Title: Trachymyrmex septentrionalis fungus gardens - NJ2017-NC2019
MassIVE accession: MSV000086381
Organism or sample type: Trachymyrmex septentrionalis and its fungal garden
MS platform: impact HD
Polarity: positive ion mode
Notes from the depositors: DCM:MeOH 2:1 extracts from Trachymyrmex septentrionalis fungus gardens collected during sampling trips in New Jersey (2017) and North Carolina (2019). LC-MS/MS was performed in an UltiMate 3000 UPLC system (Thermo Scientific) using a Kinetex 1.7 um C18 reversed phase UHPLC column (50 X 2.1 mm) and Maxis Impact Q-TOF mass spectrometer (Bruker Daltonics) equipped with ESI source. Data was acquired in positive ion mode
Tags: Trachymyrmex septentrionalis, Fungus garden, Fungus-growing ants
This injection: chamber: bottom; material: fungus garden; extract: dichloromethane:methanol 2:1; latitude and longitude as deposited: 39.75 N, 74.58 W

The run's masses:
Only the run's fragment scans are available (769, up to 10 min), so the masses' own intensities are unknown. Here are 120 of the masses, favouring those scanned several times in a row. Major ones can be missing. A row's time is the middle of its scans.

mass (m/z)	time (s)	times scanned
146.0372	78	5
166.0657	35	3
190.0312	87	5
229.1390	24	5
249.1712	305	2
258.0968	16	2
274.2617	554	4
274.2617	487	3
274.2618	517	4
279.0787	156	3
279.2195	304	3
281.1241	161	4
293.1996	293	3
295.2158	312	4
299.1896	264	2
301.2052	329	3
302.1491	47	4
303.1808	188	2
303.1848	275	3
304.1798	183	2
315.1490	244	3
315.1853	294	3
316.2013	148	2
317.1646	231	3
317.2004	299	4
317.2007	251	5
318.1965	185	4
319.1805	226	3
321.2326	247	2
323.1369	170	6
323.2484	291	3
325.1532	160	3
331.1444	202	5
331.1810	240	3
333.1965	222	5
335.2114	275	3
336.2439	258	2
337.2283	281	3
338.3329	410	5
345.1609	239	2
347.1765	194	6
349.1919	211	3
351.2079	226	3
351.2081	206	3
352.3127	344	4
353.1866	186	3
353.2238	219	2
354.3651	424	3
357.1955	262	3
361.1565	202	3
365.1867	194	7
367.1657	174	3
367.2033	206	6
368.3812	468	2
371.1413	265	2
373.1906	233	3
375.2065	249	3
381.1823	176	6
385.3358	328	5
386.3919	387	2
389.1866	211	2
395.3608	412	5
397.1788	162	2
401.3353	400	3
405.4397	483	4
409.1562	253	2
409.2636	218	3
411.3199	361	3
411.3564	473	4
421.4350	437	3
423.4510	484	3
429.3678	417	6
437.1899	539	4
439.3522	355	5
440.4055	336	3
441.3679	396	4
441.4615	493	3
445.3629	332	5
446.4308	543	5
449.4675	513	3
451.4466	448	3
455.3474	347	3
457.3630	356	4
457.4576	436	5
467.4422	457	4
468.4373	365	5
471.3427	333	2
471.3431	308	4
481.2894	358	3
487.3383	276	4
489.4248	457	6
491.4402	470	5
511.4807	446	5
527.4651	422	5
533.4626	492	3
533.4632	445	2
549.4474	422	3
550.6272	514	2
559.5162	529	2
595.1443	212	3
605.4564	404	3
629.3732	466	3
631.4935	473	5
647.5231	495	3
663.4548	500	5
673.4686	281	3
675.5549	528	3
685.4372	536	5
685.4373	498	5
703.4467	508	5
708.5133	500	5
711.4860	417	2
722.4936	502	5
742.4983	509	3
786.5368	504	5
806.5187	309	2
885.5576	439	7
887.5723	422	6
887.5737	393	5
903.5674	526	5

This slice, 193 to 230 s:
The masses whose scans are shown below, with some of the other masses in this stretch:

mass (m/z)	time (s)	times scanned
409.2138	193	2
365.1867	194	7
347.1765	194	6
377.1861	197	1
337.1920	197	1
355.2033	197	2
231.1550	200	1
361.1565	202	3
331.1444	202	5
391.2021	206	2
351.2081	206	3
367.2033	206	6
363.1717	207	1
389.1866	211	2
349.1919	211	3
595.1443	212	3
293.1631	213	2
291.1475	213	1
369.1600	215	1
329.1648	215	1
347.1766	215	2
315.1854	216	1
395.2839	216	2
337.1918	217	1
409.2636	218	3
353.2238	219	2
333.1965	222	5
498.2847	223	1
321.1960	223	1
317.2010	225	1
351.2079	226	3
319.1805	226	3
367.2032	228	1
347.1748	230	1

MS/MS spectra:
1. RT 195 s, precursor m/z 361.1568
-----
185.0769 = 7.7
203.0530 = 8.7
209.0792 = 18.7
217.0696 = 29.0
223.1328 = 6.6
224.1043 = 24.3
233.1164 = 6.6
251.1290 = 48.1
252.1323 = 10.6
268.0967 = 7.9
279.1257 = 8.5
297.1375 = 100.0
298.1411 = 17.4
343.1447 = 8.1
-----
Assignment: Likely formula C19H21FN2O4 ([M+H]+, ion C19H22FN2O4+). A better scan would help confirm this. Confidence 0.80.
Chance of each structure for C19H21FN2O4 [M+H]+: 0.25 nadifloxacin, CC1CCc2c(N3CCC(O)CC3)c(F)cc3c(=O)c(C(=O)O)cn1c23 | 0.05 CC1C(=O)Cc2c(N3CCC(O)CC3)c(F)cc3c2N1C=CC3C(=O)O | 0.70 something else
Peak assignments: 185.0769 = C13H10F+ | 223.1328 = C13H19O3+ | 224.1043 = C12H16O4+• | 233.1164 = C14H17O3+ | 268.0967 = C16H14NO3+ (loss of C3H8FNO) | 297.1375 = C15H20FNO4+• | 343.1447 = C19H20FN2O3+ (loss of H2O)

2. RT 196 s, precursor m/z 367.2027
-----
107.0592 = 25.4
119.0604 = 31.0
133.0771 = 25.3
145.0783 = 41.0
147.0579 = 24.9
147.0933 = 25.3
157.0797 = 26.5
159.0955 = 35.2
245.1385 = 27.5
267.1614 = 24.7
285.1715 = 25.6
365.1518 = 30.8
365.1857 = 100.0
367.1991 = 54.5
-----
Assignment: Low-mass fragments fit 119.0604 C7H7N2+. No formula scored well. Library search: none.

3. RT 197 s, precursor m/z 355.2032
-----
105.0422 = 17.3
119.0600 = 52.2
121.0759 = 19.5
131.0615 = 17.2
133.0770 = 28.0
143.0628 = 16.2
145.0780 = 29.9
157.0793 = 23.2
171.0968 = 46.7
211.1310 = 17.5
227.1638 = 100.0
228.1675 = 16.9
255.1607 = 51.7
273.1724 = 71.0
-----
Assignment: Low-mass fragments fit 121.0759 C7H9N2+, 119.0600 C7H7N2+. Formula candidates: C21H27N2O3+ 0.17. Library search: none.

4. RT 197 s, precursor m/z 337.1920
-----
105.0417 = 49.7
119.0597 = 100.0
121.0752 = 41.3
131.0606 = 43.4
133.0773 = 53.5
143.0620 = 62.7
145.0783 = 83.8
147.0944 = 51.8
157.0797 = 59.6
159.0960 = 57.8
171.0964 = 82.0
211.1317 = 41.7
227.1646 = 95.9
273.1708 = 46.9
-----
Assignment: Ion formula probably C21H25N2O2+. Some main peaks are unassigned, so the spectrum may be mixed.

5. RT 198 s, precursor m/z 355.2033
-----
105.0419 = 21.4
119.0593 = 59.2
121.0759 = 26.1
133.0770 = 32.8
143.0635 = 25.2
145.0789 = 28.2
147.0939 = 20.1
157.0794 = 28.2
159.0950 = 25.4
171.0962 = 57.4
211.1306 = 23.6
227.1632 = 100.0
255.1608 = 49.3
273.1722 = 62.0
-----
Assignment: Low-mass fragments fit 121.0759 C7H9N2+. No formula scored well. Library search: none.

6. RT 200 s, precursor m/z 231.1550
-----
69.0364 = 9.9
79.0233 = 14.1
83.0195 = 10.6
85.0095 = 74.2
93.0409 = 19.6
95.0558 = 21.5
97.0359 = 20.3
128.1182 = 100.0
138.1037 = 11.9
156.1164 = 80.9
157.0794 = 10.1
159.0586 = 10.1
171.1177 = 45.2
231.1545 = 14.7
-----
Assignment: Low-mass fragments fit 128.1182 C6H14N3+. No formula scored well. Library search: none.

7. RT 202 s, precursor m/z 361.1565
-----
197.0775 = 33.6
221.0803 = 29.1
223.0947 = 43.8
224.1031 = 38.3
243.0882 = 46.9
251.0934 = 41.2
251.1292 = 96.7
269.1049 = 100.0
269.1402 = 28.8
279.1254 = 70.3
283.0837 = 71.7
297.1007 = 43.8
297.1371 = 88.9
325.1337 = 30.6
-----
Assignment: Ion formula probably C19H22FN2O4+. A better scan would help confirm this.

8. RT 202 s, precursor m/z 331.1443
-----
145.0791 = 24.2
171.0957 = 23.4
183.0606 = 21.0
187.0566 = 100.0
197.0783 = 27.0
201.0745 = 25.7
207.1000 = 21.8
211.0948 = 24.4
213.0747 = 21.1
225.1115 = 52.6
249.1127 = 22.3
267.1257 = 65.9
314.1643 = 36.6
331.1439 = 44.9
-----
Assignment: No formula scored well. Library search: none.

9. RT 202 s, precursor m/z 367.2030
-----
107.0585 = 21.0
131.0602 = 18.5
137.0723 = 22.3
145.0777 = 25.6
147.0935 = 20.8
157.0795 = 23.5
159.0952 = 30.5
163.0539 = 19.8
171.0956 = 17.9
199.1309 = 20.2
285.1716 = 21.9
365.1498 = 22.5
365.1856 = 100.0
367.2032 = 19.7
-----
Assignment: The ion is C22H27N2O3+. A better scan would help confirm this.

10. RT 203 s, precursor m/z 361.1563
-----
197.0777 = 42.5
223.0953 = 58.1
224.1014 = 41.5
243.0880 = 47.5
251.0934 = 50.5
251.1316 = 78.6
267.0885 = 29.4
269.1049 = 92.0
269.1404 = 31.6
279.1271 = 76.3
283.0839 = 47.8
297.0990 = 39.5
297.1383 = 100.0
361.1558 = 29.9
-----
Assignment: Likely formula C19H21FN2O4 ([M+H]+, ion C19H22FN2O4+). A better scan would help confirm this. Confidence 0.80.
Chance of each structure for C19H21FN2O4 [M+H]+: 0.25 nadifloxacin, CC1CCc2c(N3CCC(O)CC3)c(F)cc3c(=O)c(C(=O)O)cn1c23 | 0.05 CC1C(=O)Cc2c(N3CCC(O)CC3)c(F)cc3c2N1C=CC3C(=O)O | 0.70 something else
Peak assignments: 243.0880 = C14H13NO3+• | 251.0934 = C16H13NO2+• | 251.1316 = C14H18FNO2+• | 267.0885 = C16H13NO3+• | 269.1404 = C17H19NO2+• | 279.1271 = C15H18FNO3+• | 283.0839 = C16H13NO4+• | 297.0990 = C17H15NO4+• | 361.1558 = C19H22FN2O4+ (precursor)

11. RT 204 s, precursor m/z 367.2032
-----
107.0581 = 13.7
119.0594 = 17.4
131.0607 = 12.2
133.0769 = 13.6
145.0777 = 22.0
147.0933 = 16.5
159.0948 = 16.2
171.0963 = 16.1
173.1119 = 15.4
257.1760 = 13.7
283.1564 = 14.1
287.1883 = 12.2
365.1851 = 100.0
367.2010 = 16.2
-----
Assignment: The ion is C22H27N2O3+. A better scan would help confirm this.

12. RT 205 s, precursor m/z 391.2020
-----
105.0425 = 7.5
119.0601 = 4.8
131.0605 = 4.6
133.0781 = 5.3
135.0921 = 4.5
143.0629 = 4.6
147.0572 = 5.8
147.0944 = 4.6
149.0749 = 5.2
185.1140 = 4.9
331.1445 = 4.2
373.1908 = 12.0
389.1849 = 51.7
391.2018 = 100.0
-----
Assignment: Ion formula probably C24H27N2O3+. A better scan would help confirm this.

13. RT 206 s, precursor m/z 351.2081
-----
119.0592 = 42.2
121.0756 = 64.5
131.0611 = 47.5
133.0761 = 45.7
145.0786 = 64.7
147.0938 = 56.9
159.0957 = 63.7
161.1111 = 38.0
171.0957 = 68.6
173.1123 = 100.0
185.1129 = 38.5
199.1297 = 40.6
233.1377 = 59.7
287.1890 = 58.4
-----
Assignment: Low-mass fragments fit 121.0756 C7H9N2+. No formula scored well. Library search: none.

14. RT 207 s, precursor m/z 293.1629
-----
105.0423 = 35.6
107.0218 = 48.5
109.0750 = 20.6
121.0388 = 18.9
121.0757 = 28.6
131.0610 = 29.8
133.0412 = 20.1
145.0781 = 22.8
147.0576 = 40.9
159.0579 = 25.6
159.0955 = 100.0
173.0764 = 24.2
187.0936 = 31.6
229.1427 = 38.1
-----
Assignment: Low-mass fragments fit 121.0757 C7H9N2+. No formula scored well. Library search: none.

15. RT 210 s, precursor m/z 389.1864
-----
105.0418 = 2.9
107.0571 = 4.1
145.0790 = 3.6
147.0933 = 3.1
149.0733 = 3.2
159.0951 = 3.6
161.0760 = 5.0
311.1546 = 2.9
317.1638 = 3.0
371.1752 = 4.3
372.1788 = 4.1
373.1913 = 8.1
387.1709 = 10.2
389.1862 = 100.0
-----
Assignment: Ion formula probably C24H25N2O3+. A better scan would help confirm this.

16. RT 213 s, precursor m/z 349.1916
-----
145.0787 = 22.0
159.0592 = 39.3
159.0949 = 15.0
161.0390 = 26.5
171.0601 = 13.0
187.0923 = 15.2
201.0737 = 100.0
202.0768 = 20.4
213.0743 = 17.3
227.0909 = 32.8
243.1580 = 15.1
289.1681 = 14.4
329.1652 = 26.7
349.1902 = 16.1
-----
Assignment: Ion formula probably C22H25N2O2+. This ion alone may not settle the call. Some main peaks are unassigned, so the spectrum may be mixed.

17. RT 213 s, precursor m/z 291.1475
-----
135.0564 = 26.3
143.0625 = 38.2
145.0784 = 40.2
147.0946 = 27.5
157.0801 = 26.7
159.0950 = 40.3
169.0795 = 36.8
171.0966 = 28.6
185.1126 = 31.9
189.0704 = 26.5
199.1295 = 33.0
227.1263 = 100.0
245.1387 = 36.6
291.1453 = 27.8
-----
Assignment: No formula scored well. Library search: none.

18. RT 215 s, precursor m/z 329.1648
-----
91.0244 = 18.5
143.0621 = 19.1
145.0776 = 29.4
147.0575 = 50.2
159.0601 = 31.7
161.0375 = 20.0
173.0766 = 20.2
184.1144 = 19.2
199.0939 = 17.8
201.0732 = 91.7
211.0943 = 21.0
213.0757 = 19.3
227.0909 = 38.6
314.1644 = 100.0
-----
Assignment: No formula scored well. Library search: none.

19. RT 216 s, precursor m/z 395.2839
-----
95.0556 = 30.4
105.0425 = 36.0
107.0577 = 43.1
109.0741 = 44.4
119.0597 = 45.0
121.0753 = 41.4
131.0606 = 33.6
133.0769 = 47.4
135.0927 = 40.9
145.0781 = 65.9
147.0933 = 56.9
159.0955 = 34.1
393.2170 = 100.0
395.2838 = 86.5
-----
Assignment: Low-mass fragments fit 131.0606 C8H7N2+. No formula scored well. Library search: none.

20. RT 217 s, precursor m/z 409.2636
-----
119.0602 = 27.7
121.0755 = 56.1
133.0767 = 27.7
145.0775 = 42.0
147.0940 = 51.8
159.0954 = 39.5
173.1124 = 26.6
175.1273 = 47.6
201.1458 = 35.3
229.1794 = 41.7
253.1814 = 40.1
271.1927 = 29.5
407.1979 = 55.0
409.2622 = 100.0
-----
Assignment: Low-mass fragments fit 119.0602 C7H7N2+. No formula scored well. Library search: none.

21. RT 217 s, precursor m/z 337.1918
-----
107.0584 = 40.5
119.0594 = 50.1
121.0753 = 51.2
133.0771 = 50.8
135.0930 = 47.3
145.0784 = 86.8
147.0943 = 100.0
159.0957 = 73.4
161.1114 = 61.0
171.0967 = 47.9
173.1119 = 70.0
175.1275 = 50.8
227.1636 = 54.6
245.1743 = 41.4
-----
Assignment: Ion formula probably C21H25N2O2+. Some main peaks are unassigned, so the spectrum may be mixed.

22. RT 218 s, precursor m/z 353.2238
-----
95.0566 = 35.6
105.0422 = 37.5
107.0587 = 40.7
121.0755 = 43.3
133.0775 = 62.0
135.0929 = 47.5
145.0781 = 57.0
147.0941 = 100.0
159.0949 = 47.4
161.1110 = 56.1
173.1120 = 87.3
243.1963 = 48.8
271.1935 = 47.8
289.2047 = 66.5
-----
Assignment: No formula scored well. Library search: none.

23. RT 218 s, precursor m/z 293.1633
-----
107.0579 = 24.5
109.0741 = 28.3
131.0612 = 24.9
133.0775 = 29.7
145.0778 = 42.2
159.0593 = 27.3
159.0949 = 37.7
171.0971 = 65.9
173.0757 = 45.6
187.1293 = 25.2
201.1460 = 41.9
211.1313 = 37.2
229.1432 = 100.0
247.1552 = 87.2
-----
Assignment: No formula scored well. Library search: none.

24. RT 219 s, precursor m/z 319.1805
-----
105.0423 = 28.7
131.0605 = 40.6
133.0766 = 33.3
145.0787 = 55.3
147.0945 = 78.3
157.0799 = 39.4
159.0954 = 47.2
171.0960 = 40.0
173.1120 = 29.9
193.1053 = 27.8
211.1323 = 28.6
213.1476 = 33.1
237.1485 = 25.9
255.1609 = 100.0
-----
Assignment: Ion formula probably C21H23N2O+. This ion alone may not settle the call. Some main peaks are unassigned, so the spectrum may be mixed.

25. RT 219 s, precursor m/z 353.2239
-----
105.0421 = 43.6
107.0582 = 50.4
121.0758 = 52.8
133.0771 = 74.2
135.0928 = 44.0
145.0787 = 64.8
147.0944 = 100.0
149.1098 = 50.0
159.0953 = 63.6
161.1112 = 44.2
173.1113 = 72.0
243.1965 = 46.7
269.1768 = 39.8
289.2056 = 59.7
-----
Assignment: Low-mass fragments fit 121.0758 C7H9N2+. No formula scored well. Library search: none.

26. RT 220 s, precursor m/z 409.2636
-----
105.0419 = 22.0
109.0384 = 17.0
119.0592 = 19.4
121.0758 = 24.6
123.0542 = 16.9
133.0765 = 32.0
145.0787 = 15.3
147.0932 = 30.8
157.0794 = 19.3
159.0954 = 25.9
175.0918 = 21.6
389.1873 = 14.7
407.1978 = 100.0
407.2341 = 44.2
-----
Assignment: Low-mass fragments fit 121.0758 C7H9N2+. No formula scored well. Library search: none.

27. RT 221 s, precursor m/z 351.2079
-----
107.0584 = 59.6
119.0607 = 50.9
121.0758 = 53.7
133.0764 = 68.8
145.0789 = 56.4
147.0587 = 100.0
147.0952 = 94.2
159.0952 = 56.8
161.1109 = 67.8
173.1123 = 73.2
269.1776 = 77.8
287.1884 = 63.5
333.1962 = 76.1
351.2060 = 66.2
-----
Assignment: Losses from the precursor: H2O to 333.1962. Low-mass fragments fit 121.0758 C7H9N2+, 119.0607 C7H7N2+. No formula scored well. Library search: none.

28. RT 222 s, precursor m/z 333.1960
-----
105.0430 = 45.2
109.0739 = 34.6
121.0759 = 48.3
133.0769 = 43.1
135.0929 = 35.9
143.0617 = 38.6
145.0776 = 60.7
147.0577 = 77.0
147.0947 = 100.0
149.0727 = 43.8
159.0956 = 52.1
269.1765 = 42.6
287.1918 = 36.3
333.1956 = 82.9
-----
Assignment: Low-mass fragments fit 121.0759 C7H9N2+. No formula scored well. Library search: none.

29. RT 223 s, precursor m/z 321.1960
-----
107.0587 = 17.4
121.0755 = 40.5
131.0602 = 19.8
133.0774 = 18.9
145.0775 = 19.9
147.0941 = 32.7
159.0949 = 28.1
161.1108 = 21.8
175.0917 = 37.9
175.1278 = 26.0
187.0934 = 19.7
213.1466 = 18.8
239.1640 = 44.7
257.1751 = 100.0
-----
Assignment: Low-mass fragments fit 131.0602 C8H7N2+, 121.0755 C7H9N2+. No formula scored well. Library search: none.

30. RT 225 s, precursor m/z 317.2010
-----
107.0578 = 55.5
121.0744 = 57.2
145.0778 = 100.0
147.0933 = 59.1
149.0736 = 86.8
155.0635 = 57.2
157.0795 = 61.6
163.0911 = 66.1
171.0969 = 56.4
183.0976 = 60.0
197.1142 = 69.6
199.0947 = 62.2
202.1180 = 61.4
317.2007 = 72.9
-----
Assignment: No formula scored well. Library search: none.

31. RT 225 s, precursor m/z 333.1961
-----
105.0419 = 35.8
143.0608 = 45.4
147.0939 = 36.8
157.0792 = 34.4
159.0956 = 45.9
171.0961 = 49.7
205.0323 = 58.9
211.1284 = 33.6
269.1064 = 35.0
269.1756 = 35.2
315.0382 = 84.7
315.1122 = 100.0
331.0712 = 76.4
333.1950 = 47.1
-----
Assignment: Low-mass fragments fit 143.0608 C9H7N2+. No formula scored well. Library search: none.

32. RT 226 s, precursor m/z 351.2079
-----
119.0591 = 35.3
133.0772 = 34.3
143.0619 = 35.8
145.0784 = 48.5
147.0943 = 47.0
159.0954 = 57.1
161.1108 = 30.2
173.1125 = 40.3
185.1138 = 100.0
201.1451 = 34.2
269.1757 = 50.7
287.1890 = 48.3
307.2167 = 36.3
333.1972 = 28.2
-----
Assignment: Losses from the precursor: H2O to 333.1972, CO2 to 307.2167. No formula scored well. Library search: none.

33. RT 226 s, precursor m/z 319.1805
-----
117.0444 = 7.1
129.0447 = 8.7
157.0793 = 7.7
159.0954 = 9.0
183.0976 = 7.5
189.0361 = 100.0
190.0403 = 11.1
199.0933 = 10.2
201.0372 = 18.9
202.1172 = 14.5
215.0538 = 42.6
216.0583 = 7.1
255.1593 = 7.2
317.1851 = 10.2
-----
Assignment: Low-mass fragments fit 129.0447 C8H5N2+, 117.0444 C7H5N2+. No formula scored well. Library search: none.

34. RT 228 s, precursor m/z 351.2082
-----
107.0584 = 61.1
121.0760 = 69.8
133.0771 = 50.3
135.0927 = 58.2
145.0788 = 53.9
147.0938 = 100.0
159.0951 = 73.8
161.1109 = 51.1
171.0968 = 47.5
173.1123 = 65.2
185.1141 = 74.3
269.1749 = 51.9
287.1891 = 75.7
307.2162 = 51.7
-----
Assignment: Low-mass fragments fit 121.0760 C7H9N2+. No formula scored well. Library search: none.

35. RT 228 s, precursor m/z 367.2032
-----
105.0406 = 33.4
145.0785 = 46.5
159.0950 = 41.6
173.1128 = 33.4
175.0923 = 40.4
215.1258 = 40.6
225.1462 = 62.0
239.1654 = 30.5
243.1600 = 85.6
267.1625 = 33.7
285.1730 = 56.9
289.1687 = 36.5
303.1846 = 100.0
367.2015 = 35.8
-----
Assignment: Likely formula C22H26N2O3 ([M+H]+, ion C22H27N2O3+).

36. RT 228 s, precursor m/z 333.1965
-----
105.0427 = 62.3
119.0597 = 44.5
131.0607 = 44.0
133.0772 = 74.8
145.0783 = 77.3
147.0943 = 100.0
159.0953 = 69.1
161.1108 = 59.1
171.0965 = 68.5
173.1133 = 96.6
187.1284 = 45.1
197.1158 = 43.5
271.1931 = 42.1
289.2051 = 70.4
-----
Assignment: Losses from the precursor: CO2 to 289.2051. Low-mass fragments fit 131.0607 C8H7N2+. No formula scored well. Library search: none.

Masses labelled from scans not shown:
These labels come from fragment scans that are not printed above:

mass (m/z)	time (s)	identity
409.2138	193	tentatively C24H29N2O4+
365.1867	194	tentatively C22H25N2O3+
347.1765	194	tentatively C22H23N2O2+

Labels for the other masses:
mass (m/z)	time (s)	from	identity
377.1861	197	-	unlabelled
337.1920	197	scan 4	tentatively C21H25N2O2+ (the spectrum may be mixed)
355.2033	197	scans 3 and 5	unlabelled
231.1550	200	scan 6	unlabelled
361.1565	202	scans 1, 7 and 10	probably C19H21FN2O4 [M+H]+
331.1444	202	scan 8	unlabelled
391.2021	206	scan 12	tentatively C24H27N2O3+
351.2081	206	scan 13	unlabelled
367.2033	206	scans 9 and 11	probably C22H27N2O3+
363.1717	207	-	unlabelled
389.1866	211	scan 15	tentatively C24H25N2O3+
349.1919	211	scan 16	tentatively C22H25N2O2+ (the spectrum may be mixed)
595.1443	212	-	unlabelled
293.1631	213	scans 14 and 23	unlabelled
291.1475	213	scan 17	unlabelled
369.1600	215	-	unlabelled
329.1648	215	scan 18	unlabelled
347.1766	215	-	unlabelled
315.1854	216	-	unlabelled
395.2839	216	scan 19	unlabelled
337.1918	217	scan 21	tentatively C21H25N2O2+ (the spectrum may be mixed)
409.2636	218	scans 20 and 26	unlabelled
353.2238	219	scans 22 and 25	unlabelled
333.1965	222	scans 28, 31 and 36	unlabelled
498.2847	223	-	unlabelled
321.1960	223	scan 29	unlabelled
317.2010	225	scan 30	unlabelled
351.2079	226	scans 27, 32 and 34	unlabelled
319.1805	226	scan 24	tentatively C21H23N2O+ (the spectrum may be mixed)
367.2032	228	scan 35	probably C22H26N2O3 [M+H]+
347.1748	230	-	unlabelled